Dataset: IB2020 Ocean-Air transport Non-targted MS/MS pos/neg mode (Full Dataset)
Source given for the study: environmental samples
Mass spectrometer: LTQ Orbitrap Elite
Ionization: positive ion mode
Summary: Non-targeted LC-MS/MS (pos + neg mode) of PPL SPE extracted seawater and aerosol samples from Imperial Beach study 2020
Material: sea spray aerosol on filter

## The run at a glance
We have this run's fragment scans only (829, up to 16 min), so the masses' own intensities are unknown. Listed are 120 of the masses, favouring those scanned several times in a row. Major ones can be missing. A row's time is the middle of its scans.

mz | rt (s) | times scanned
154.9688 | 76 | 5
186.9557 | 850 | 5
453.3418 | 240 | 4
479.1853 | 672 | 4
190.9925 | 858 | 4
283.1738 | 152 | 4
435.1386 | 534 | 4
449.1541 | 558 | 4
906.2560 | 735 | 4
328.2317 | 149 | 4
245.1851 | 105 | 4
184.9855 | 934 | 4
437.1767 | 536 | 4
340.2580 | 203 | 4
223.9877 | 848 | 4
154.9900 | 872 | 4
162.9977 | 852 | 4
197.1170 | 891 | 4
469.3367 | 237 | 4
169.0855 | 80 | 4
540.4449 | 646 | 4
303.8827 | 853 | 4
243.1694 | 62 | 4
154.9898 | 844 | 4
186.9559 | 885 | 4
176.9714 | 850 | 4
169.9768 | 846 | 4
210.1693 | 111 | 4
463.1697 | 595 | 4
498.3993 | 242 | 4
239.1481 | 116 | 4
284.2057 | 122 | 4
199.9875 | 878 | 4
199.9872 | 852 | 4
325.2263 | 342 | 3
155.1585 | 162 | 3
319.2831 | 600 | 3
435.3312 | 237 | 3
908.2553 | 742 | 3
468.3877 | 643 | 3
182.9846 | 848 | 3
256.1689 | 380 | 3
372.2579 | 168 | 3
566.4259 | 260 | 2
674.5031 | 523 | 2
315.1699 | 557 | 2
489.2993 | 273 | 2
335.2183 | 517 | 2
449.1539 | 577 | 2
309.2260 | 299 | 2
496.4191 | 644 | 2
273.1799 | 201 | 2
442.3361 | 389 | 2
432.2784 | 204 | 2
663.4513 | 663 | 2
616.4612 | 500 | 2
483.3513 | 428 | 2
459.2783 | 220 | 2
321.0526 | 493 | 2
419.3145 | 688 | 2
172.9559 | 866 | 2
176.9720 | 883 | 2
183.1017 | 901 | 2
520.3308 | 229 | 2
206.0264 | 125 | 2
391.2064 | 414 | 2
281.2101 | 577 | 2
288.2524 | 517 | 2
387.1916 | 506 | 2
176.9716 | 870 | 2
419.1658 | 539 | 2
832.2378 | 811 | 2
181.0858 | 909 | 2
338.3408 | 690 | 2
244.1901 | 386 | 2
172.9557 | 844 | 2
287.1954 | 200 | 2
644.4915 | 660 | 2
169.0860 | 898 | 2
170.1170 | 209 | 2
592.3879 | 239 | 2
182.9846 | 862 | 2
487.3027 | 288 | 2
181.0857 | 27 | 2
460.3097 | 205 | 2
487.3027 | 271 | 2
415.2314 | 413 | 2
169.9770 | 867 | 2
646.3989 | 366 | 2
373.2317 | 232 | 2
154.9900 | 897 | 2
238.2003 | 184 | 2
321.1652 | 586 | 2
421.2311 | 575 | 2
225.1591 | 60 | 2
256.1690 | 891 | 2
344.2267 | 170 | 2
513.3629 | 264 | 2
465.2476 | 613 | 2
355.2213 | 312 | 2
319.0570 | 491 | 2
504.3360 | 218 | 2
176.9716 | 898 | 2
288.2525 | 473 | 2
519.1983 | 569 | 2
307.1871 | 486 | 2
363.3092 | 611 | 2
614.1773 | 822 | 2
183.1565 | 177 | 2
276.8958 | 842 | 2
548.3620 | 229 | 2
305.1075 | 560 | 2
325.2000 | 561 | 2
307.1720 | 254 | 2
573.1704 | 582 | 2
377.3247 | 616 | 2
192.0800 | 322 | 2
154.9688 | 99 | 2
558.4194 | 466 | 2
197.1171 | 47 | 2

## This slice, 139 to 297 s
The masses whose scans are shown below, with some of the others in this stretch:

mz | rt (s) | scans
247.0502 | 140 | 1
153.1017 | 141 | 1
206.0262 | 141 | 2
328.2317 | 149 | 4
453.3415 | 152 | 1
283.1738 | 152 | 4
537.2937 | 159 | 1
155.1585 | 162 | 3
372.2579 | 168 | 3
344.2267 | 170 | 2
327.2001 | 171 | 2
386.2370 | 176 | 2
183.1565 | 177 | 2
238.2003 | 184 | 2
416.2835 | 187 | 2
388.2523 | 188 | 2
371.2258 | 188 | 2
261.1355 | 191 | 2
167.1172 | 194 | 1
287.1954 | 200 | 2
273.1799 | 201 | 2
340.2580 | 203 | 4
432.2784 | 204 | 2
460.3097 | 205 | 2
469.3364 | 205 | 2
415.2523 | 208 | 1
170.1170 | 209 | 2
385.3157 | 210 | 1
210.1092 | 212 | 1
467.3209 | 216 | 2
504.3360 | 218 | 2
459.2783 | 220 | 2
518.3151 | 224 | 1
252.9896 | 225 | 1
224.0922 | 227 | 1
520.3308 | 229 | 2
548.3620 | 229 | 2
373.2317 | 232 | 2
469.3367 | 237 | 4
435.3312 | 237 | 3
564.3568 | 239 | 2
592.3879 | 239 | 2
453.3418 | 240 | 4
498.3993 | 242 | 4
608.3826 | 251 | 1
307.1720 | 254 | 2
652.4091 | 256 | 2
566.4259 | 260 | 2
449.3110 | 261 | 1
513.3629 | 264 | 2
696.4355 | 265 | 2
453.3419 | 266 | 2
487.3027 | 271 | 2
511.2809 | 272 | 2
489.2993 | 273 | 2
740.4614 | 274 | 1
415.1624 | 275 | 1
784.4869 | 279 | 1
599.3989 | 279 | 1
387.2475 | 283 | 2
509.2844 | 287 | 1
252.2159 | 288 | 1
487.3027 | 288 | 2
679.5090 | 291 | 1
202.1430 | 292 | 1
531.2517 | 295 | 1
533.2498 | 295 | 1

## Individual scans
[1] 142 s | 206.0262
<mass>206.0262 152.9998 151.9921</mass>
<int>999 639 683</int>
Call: Best ion formula, uncertain: C10H8NO2S+. This ion alone may not settle the call. Confidence 0.77.
Fragment ions: 151.9921 C7H4O2S+•; 152.9998 C7H5O2S+ loss of C3H3N; 206.0262 precursor

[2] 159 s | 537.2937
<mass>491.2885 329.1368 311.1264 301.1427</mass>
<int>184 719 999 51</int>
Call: Formula only (level 4): ion C31H41N2O6+; adduct uncertain.
Fragment ions: 301.1427 C18H21O4+; 311.1264 C19H19O4+; 329.1368 C19H21O5+; 491.2885 C30H39N2O4+ loss of CH2O2

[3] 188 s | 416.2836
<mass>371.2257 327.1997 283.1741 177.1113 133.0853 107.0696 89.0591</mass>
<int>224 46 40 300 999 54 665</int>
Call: Likely formula C18H38O9 ([M+NH4]+, ion C18H42NO9+). Confidence 0.84. Likely class: Organooxygen compounds.
Fragment ions: 89.0591 C4H9O2+; 107.0696 C4H11O3+; 133.0853 C6H13O3+; 177.1113 C8H17O4+; 283.1741 C12H27O7+; 327.1997 C14H31O8+ loss of C4H11NO; 371.2257 C16H35O9+ loss of C2H7N
Structure candidates for C18H38O9 [M+NH4]+, most likely first: 3,6,9,12,15,18,21,24-octaoxahexacosan-1-ol, CCOCCOCCOCCOCCOCCOCCOCCOCCO, p=41%; none of these, p=59%

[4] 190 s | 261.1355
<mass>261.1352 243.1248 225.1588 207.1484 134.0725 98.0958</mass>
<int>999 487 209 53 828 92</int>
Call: Best ion formula, uncertain: C12H22ClN2O2+. Confidence 0.68.
Fragment ions: 98.0958 C6H12N+; 134.0725 C6H13ClN+; 207.1484 C12H19N2O+; 225.1588 C12H21N2O2+ loss of HCl; 243.1248 C12H20ClN2O+ loss of H2O; 261.1352 precursor

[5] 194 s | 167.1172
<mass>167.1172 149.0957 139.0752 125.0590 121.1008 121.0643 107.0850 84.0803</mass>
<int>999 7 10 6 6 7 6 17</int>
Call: Likely formula C9H14N2O ([M+H]+, ion C9H15N2O+). Confidence 0.85.
Fragment ions: 84.0803 C5H10N+ loss of C4H5NO; 107.0850 C8H11+ loss of CH4N2O; 121.0643 C8H9O+ loss of CH6N2; 167.1172 precursor

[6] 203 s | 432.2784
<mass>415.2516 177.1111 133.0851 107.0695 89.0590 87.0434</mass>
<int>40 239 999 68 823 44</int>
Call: Likely Nonaethylene glycol, OCCOCCOCCOCCOCCOCCOCCOCCOCCO (C18H38O10, [M+NH4]+). Confidence 0.88. Likely class: Organooxygen compounds.
Fragment ions: 87.0434 C4H7O2+; 89.0590 C4H9O2+ (piece *CCOCCO); 107.0695 C4H11O3+ (piece *OCCOCCO); 133.0851 C6H13O3+ (piece *CCOCCOCCO); 177.1111 C8H17O4+ (piece *CCOCCOCCOCCO); 415.2516 C18H39O10+ loss of NH3
Structure candidates for C18H38O10 [M+NH4]+, most likely first: Nonaethylene glycol, OCCOCCOCCOCCOCCOCCOCCOCCOCCO, p=88%; none of these, p=12%

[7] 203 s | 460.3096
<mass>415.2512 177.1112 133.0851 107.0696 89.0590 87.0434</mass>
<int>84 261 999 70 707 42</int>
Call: Tentatively PEG-10EO, CCOCCOCCOCCOCCOCCOCCOCCOCCOCCO (C20H42O10, [M+NH4]+). Confidence 0.54. Likely class: Organooxygen compounds.
Fragment ions: 87.0434 C4H7O2+; 89.0590 C4H9O2+; 107.0696 C4H11O3+; 133.0851 C6H13O3+; 177.1112 C8H17O4+; 415.2512 C18H39O10+ loss of C2H7N
Structure candidates for C20H42O10 [M+NH4]+, most likely first: PEG-10EO, CCOCCOCCOCCOCCOCCOCCOCCOCCOCCO, p=54%; none of these, p=46%

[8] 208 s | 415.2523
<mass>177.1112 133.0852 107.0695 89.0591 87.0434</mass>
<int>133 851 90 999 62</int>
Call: Elutes with scan 6, and the two masses fit one molecule, C18H38O10, as [M+NH4]+ there and [M+H]+ here. Tentatively Nonaethylene glycol, OCCOCCOCCOCCOCCOCCOCCOCCOCCO (C18H38O10, [M+H]+). Confidence 0.59. Likely class: Organooxygen compounds.
Fragment ions: 87.0434 C4H7O2+; 89.0591 C4H9O2+; 107.0695 C4H11O3+; 133.0852 C6H13O3+; 177.1112 C8H17O4+
Structure candidates for C18H38O10 [M+H]+, most likely first: Nonaethylene glycol, OCCOCCOCCOCCOCCOCCOCCOCCOCCO, p=59%; none of these, p=41%

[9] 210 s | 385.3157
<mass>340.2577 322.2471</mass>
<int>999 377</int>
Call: Candidate ion formulas, none certain: C20H41N4O3+, score 0.44. Precursor loses C2H7N to 340.2577.

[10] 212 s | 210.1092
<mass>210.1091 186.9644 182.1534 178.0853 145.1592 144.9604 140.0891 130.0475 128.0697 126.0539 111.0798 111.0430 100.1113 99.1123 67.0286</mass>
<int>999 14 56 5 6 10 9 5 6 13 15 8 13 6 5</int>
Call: Ion formula C9H17NNaO3+; adduct and structure open. This ion alone may not settle the call.

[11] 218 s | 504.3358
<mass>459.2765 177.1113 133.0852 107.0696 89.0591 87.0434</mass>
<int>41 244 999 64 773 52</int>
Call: Tentatively CCOCCOCCOCCOCCOCCOCCOCCOCCOCCOCCO (C22H46O11, [M+NH4]+). Confidence 0.64. Likely class: Organooxygen compounds.
Fragment ions: 87.0434 C4H7O2+; 89.0591 C4H9O2+; 107.0696 C4H11O3+; 133.0852 C6H13O3+; 177.1113 C8H17O4+; 459.2765 C20H43O11+ loss of C2H7N
Structure candidates for C22H46O11 [M+NH4]+, most likely first: CCOCCOCCOCCOCCOCCOCCOCCOCCOCCOCCO, p=64%; OCCOCCOCCOCCOCCCCOCCOCCOCCOCCOCCO, p=3%; none of these, p=33%

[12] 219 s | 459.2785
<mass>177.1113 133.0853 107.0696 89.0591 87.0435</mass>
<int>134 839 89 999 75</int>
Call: Likely decaethylene glycol, OCCOCCOCCOCCOCCOCCOCCOCCOCCOCCO (C20H42O11, [M+H]+). Confidence 0.72. Likely class: Organooxygen compounds.
Fragment ions: 87.0435 C4H7O2+; 89.0591 C4H9O2+ (piece *CCOCCO); 107.0696 C4H11O3+ (piece *OCCOCCO); 133.0853 C6H13O3+ (piece *CCOCCOCCO); 177.1113 C8H17O4+ (piece *CCOCCOCCOCCO)
Structure candidates for C20H42O11 [M+H]+, most likely first: decaethylene glycol, OCCOCCOCCOCCOCCOCCOCCOCCOCCOCCO, p=72%; none of these, p=28%

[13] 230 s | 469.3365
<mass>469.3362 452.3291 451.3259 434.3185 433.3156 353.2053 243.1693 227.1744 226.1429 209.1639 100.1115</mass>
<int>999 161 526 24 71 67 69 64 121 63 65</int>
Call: Likely formula C24H44N4O5 ([M+H]+, ion C24H45N4O5+). Confidence 0.83.
Fragment ions: 100.1115 C6H14N+; 209.1639 C12H21N2O+; 226.1429 C12H20NO3+; 227.1744 C12H23N2O2+; 243.1693 C12H23N2O3+; 353.2053 C18H29N2O5+; 433.3156 C24H41N4O3+ loss of 2 H2O; 451.3259 C24H43N4O4+ loss of H2O; 469.3362 precursor
Structure candidates for C24H44N4O5 [M+H]+, most likely first: O=C1CCCCC(=O)NCCCCCCNC(=O)CC(O)CCC(=O)NCCCCCCN1 (in silico), p=9%; O=C1CCCCC(=O)NCCCCCCNC(=O)C(O)CCCC(=O)NCCCCCCN1 (in silico), p=3%; O=C1CCCCC(=O)NCCCCC(O)CNC(=O)CCCCC(=O)NCCCCCCN1 (in silico), p=3%; none of these, p=85%

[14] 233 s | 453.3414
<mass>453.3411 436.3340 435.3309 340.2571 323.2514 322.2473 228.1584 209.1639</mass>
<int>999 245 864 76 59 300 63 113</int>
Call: Tentatively O=C1CCCCCNC(=O)CCCCCNC(=O)CCCCCNC(=O)CCCCCN1 (C24H44N4O4, [M+H]+). Confidence 0.65. Likely class: Lactams.
Fragment ions: 209.1639 C12H21N2O+; 228.1584 C12H22NO3+; 322.2473 C18H32N3O2+; 340.2571 C18H34N3O3+; 435.3309 C24H43N4O3+ loss of H2O; 453.3411 precursor
Structure candidates for C24H44N4O4 [M+H]+, most likely first: O=C1CCCCCNC(=O)CCCCCNC(=O)CCCCCNC(=O)CCCCCN1, p=65%; none of these, p=35%

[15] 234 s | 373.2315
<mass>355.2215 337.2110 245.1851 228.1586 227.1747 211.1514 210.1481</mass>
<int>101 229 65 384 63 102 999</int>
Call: Tentatively O=C(O)CCCCC(=O)NCCCCCCNC(=O)CCCCC(=O)O (C18H32N2O6, [M+H]+). Confidence 0.68.
Fragment ions: 210.1481 C12H20NO2+; 227.1747 C12H23N2O2+; 228.1586 C12H22NO3+; 245.1851 C12H25N2O3+; 337.2110 C18H29N2O4+ loss of 2 H2O; 355.2215 C18H31N2O5+ loss of H2O
Structure candidates for C18H32N2O6 [M+H]+, most likely first: O=C(O)CCCCC(=O)NCCCCCCNC(=O)CCCCC(=O)O, p=68%; CC1(C)OC(=O)N(CCCCCCN2C(=O)OC(C)(C)C2(C)O)C1(C)O, p=4%; none of these, p=28%

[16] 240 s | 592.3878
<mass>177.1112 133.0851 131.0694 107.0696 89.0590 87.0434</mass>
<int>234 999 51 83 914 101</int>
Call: Likely formula C26H54O13 ([M+NH4]+, ion C26H58NO13+). Confidence 0.77. Likely class: Organooxygen compounds.
Fragment ions: 87.0434 C4H7O2+; 89.0590 C4H9O2+; 107.0696 C4H11O3+; 131.0694 C6H11O3+; 133.0851 C6H13O3+; 177.1112 C8H17O4+
Structure candidates for C26H54O13 [M+NH4]+, most likely first: CCOCCOCCOCCOCCOCCOCCOCCOCCOCCOCCOCCOCCO, p=43%; OCCOCCOCCOCCOCCOCCCCOCCOCCOCCOCCOCCOCCO, p=5%; none of these, p=52%

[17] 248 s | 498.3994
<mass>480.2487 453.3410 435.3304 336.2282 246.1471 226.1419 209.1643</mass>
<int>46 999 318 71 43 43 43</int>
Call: Precursor loses C2H7N to 453.3410.

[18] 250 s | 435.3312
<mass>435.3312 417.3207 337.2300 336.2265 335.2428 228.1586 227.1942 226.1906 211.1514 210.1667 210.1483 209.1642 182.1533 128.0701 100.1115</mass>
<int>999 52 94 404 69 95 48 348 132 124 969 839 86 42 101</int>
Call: This mass peaks at the same time as that of scan 14, and the two masses fit one molecule, C24H44N4O4, as [M+H]+ there and [M+H-H2O]+ here. That would make the ion C24H43N4O3+.
Fragment ions: 100.1115 C6H14N+; 128.0701 C6H10NO2+; 182.1533 C11H20NO+; 209.1642 C12H21N2O+; 210.1483 C12H20NO2+; 226.1906 C12H24N3O+; 228.1586 C12H22NO3+; 335.2428 C18H31N4O2+; 336.2265 C18H30N3O3+ loss of C6H13N; 417.3207 C24H41N4O2+ loss of H2O; 435.3312 precursor

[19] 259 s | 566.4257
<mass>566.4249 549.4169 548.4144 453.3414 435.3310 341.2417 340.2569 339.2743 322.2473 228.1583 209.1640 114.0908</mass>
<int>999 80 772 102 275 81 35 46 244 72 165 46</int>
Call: Likely formula C30H55N5O5 ([M+H]+, ion C30H56N5O5+). Confidence 0.85.
Fragment ions: 114.0908 C6H12NO+; 209.1640 C12H21N2O+; 228.1583 C12H22NO3+; 322.2473 C18H32N3O2+; 339.2743 C18H35N4O2+; 340.2569 C18H34N3O3+; 341.2417 C18H33N2O4+; 435.3310 C24H43N4O3+; 453.3414 C24H45N4O4+; 548.4144 C30H54N5O4+ loss of H2O; 566.4249 precursor
Structure candidates for C30H55N5O5 [M+H]+, most likely first: O=C1CCCCCNC(=O)CCCCCNC(=O)CCCCCNC(=O)CCCCCNC(=O)CCCCCN1, p=45%; none of these, p=55%

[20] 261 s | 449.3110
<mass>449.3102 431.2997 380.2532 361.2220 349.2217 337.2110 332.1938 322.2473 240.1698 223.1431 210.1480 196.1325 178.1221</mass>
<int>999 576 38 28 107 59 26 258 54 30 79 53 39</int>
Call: Ion formula C24H41N4O4+; adduct and structure open. Confidence 0.99.
Fragment ions: 178.1221 C11H16NO+; 196.1325 C11H18NO2+; 210.1480 C12H20NO2+; 223.1431 C12H19N2O2+; 240.1698 C12H22N3O2+; 322.2473 C18H32N3O2+; 337.2110 C18H29N2O4+; 349.2217 C18H29N4O3+; 361.2220 C19H29N4O3+ loss of C5H12O; 380.2532 C20H34N3O4+ loss of C4H7N; 431.2997 C24H39N4O3+ loss of H2O; 449.3102 precursor

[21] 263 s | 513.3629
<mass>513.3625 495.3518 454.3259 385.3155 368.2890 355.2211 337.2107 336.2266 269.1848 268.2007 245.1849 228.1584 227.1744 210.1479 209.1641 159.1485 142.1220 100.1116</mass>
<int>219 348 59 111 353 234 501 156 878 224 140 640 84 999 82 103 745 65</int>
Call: Likely formula C26H48N4O6 ([M+H]+, ion C26H49N4O6+). Confidence 0.99. Likely class: Fatty Acyls.
Fragment ions: 100.1116 C6H14N+; 142.1220 C8H16NO+; 159.1485 C8H19N2O+; 209.1641 C12H21N2O+; 210.1479 C12H20NO2+; 227.1744 C12H23N2O2+; 228.1584 C12H22NO3+; 245.1849 C12H25N2O3+; 268.2007 C14H26N3O2+; 269.1848 C14H25N2O3+; 336.2266 C18H30N3O3+; 337.2107 C18H29N2O4+; 355.2211 C18H31N2O5+; 368.2890 C20H38N3O3+; 385.3155 C20H41N4O3+; 454.3259 C24H44N3O5+ loss of C2H5NO; 495.3518 C26H47N4O5+ loss of H2O; 513.3625 precursor

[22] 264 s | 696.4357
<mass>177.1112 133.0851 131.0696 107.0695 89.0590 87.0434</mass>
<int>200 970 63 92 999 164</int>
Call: Likely HO-PEG15-OH, OCCOCCOCCOCCOCCOCCOCCOCCOCCOCCOCCOCCOCCOCCOCCO (C30H62O16, [M+NH4]+). Confidence 0.89. Likely class: Organooxygen compounds.
Fragment ions: 87.0434 C4H7O2+; 89.0590 C4H9O2+ (piece *CCOCCO); 107.0695 C4H11O3+ (piece *OCCOCCO); 131.0696 C6H11O3+; 133.0851 C6H13O3+ (piece *CCOCCOCCO); 177.1112 C8H17O4+ (piece *CCOCCOCCOCCO)
Structure candidates for C30H62O16 [M+NH4]+, most likely first: HO-PEG15-OH, OCCOCCOCCOCCOCCOCCOCCOCCOCCOCCOCCOCCOCCOCCOCCO, p=89%; none of these, p=11%

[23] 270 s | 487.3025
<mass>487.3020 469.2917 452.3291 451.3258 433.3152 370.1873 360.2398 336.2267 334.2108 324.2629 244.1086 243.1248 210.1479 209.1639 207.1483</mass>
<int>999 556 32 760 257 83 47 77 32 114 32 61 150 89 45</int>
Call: Candidate ion formulas, none certain: C24H44ClN4O4+, score 0.14. Precursor loses H2O to 469.2917, HCl to 451.3258.

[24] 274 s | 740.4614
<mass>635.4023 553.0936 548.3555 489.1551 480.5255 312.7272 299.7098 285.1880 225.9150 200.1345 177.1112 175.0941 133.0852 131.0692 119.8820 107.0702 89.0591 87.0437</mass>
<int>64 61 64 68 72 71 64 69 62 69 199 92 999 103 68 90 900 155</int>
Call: Tentatively HO-PEG16-OH, OCCOCCOCCOCCOCCOCCOCCOCCOCCOCCOCCOCCOCCOCCOCCOCCO (C32H66O17, [M+NH4]+). A better scan would help confirm this. Confidence 0.59.
Fragment ions: 87.0437 C4H7O2+; 89.0591 C4H9O2+; 107.0702 C4H11O3+; 131.0692 C6H11O3+; 133.0852 C6H13O3+; 177.1112 C8H17O4+
Structure candidates for C32H66O17 [M+NH4]+, most likely first: HO-PEG16-OH, OCCOCCOCCOCCOCCOCCOCCOCCOCCOCCOCCOCCOCCOCCOCCOCCO, p=59%; none of these, p=41%

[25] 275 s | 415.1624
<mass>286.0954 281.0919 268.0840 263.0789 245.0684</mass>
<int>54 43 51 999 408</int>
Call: Reads as metal adduct ion. Confidence 0.54.

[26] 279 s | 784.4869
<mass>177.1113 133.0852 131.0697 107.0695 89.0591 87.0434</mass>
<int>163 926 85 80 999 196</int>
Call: Likely HO-PEG17-OH, OCCOCCOCCOCCOCCOCCOCCOCCOCCOCCOCCOCCOCCOCCOCCOCCOCCO (C34H70O18, [M+NH4]+). Confidence 0.87. Likely class: Organooxygen compounds.
Fragment ions: 87.0434 C4H7O2+; 89.0591 C4H9O2+ (piece *CCOCCO); 107.0695 C4H11O3+ (piece *OCCOCCO); 131.0697 C6H11O3+; 133.0852 C6H13O3+ (piece *CCOCCOCCO); 177.1113 C8H17O4+ (piece *CCOCCOCCOCCO)
Structure candidates for C34H70O18 [M+NH4]+, most likely first: HO-PEG17-OH, OCCOCCOCCOCCOCCOCCOCCOCCOCCOCCOCCOCCOCCOCCOCCOCCOCCO, p=87%; none of these, p=13%

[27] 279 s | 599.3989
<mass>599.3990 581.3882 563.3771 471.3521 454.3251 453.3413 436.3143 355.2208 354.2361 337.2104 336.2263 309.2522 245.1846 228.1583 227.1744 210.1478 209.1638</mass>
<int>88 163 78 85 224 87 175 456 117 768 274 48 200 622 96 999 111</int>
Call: Likely formula C30H54N4O8 ([M+H]+, ion C30H55N4O8+). Confidence 0.98.
Fragment ions: 209.1638 C12H21N2O+; 210.1478 C12H20NO2+; 227.1744 C12H23N2O2+; 228.1583 C12H22NO3+; 245.1846 C12H25N2O3+; 309.2522 C18H33N2O2+; 336.2263 C18H30N3O3+; 337.2104 C18H29N2O4+; 354.2361 C18H32N3O4+; 355.2208 C18H31N2O5+; 436.3143 C24H42N3O4+; 453.3413 C24H45N4O4+; 454.3251 C24H44N3O5+; 471.3521 C24H47N4O5+; 563.3771 C30H51N4O6+ loss of 2 H2O; 581.3882 C30H53N4O7+ loss of H2O; 599.3990 precursor
Structure candidates for C30H54N4O8 [M+H]+, most likely first: O=C(O)CCCCC(=O)NCCCCCCNC(=O)CCCCC(=O)NCCCCCCNC(=O)CCCCC(=O)O (in silico), p=10%; none of these, p=90%

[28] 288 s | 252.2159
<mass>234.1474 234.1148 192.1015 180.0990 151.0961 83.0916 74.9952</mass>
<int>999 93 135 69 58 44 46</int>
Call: Ion formula C12H30NO4+; adduct and structure open. A better scan would help confirm this.

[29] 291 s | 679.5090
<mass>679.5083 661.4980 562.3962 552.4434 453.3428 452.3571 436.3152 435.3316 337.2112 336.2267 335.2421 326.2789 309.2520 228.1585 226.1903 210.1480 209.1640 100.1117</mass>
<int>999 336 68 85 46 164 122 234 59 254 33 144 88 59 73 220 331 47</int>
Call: Likely formula C36H66N6O6 ([M+H]+, ion C36H67N6O6+). Confidence 0.88. Likely class: Lactams.
Fragment ions: 100.1117 C6H14N+; 209.1640 C12H21N2O+; 210.1480 C12H20NO2+; 226.1903 C12H24N3O+; 228.1585 C12H22NO3+; 309.2520 C18H33N2O2+; 326.2789 C18H36N3O2+; 336.2267 C18H30N3O3+; 435.3316 C24H43N4O3+; 436.3152 C24H42N3O4+; 452.3571 C24H46N5O3+; 453.3428 C26H47NO5+•; 661.4980 C36H65N6O5+ loss of H2O; 679.5083 precursor
Structure candidates for C36H66N6O6 [M+H]+, most likely first: O=C1CCCCC(=O)NCCCCCCNC(=O)CCCCC(=O)NCCCCCCNC(=O)CCCCC(=O)NCCCCCCN1, p=49%; CC(C)CC1CNC(=O)CCCCC(=O)NCC(CC(C)C)NC(=O)CCCCC(=O)NC(CC(C)C)CNC(=O)CCCCC(=O)N1 (in silico), p=4%; none of these, p=47%

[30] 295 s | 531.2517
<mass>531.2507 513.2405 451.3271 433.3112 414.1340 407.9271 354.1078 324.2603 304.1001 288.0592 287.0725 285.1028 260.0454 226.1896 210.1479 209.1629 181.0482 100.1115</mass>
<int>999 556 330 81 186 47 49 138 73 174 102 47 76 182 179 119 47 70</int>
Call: Precursor loses H2O to 513.2405. By mass alone: 100.1115 C6H14N+.

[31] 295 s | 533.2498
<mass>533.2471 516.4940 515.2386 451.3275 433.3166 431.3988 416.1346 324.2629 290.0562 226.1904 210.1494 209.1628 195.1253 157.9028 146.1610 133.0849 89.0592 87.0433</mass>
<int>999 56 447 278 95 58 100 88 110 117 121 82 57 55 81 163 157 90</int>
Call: Precursor loses H2O to 515.2386. By mass alone: 133.0849 C6H13O3+, 89.0592 C4H9O2+, 87.0433 C4H7O2+. Possible markers: 133.0849 (polyethylene glycol unit), 89.0592 (polyethylene glycol unit).

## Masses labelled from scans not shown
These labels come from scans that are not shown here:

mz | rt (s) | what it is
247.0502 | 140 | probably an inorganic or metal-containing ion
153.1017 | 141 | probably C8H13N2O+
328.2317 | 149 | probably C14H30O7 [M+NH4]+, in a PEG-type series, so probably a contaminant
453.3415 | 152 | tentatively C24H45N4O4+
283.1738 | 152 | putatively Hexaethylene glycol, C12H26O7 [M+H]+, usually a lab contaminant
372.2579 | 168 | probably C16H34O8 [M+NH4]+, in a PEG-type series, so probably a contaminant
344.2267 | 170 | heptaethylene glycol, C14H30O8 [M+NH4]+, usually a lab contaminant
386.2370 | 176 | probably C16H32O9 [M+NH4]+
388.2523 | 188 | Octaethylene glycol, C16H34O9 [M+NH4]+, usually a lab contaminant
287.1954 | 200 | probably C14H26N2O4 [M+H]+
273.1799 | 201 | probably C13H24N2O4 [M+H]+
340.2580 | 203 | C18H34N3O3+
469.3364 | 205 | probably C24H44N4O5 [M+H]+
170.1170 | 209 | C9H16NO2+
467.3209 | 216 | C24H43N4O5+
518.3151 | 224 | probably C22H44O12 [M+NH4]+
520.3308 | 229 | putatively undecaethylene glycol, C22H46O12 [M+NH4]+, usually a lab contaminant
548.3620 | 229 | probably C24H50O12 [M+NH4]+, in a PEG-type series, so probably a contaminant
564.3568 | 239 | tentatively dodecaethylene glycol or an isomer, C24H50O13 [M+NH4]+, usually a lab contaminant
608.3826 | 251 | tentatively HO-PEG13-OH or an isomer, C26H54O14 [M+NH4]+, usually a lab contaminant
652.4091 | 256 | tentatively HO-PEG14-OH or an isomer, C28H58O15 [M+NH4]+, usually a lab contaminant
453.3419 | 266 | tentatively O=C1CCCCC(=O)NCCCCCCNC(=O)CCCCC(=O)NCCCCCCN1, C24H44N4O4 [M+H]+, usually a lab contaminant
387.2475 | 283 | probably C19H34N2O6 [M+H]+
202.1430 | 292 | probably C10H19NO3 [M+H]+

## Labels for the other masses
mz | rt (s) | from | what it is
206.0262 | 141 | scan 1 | tentatively C10H8NO2S+
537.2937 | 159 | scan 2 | C31H41N2O6+
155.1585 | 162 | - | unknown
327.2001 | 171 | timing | probably [M+H]+ of the molecule that gives 344.2267 (heptaethylene glycol), usually a lab contaminant
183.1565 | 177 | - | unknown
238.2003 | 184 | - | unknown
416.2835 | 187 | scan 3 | probably C18H38O9 [M+NH4]+, in a PEG-type series, so probably a contaminant
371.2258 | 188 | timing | probably [M+H]+ of the molecule that gives 388.2523 (Octaethylene glycol), usually a lab contaminant
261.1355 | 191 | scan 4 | tentatively C12H22ClN2O2+
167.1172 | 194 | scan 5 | probably C9H14N2O [M+H]+
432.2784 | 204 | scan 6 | likely Nonaethylene glycol, C18H38O10 [M+NH4]+, usually a lab contaminant
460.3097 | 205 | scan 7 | tentatively PEG-10EO, C20H42O10 [M+NH4]+, usually a lab contaminant
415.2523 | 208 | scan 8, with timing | probably [M+H]+ of the molecule that gives 432.2784 (likely Nonaethylene glycol), usually a lab contaminant
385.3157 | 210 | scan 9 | unknown
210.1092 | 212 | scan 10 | probably C9H17NNaO3+
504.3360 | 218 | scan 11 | tentatively CCOCCOCCOCCOCCOCCOCCOCCOCCOCCOCCO, C22H46O11 [M+NH4]+, usually a lab contaminant
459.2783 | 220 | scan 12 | likely decaethylene glycol, C20H42O11 [M+H]+, usually a lab contaminant
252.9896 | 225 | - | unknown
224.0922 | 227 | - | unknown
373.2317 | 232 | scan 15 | tentatively O=C(O)CCCCC(=O)NCCCCCCNC(=O)CCCCC(=O)O, C18H32N2O6 [M+H]+, usually a lab contaminant
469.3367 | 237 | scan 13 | probably C24H44N4O5 [M+H]+
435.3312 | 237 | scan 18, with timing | probably [M+H-H2O]+ of the molecule that gives 453.3418 (tentatively O=C1CCCCCNC(=O)CCCCCNC(=O)CCCCCNC(=O)CCCCCN1), usually a lab contaminant
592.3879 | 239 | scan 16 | probably C26H54O13 [M+NH4]+, in a PEG-type series, so probably a contaminant
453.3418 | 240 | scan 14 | tentatively O=C1CCCCCNC(=O)CCCCCNC(=O)CCCCCNC(=O)CCCCCN1, C24H44N4O4 [M+H]+, usually a lab contaminant
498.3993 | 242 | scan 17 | unknown
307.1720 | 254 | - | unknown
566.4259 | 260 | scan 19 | probably C30H55N5O5 [M+H]+
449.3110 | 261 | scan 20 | C24H41N4O4+
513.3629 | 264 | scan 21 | probably C26H48N4O6 [M+H]+
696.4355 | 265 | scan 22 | likely HO-PEG15-OH, C30H62O16 [M+NH4]+, usually a lab contaminant
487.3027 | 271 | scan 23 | unknown
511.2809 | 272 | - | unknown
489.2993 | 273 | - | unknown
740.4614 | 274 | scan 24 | tentatively HO-PEG16-OH, C32H66O17 [M+NH4]+, usually a lab contaminant
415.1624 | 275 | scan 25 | probably a metal adduct ion
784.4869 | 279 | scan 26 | likely HO-PEG17-OH, C34H70O18 [M+NH4]+, usually a lab contaminant
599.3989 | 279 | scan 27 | probably C30H54N4O8 [M+H]+
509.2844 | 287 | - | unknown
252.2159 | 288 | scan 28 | probably C12H30NO4+
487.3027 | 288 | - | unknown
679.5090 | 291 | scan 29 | probably C36H66N6O6 [M+H]+
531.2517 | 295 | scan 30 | unknown
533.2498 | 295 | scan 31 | unknown

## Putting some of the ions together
- At 170 s, 2 masses probably come from one molecule, heptaethylene glycol (C14H30O8), usually a lab contaminant: 344.2267 [M+NH4]+ and 327.2001 [M+H]+.
- At 188 s, 2 masses probably come from one molecule, Octaethylene glycol (C16H34O9), usually a lab contaminant: 388.2523 [M+NH4]+ and 371.2258 [M+H]+.
- At 204 s, 2 masses probably come from one molecule, likely Nonaethylene glycol (C18H38O10), usually a lab contaminant: 432.2784 [M+NH4]+ and 415.2523 [M+H]+.
- At 240 s, 2 masses probably come from one molecule, tentatively O=C1CCCCCNC(=O)CCCCCNC(=O)CCCCCNC(=O)CCCCCN1 (C24H44N4O4), usually a lab contaminant: 453.3418 [M+H]+ and 435.3312 [M+H-H2O]+.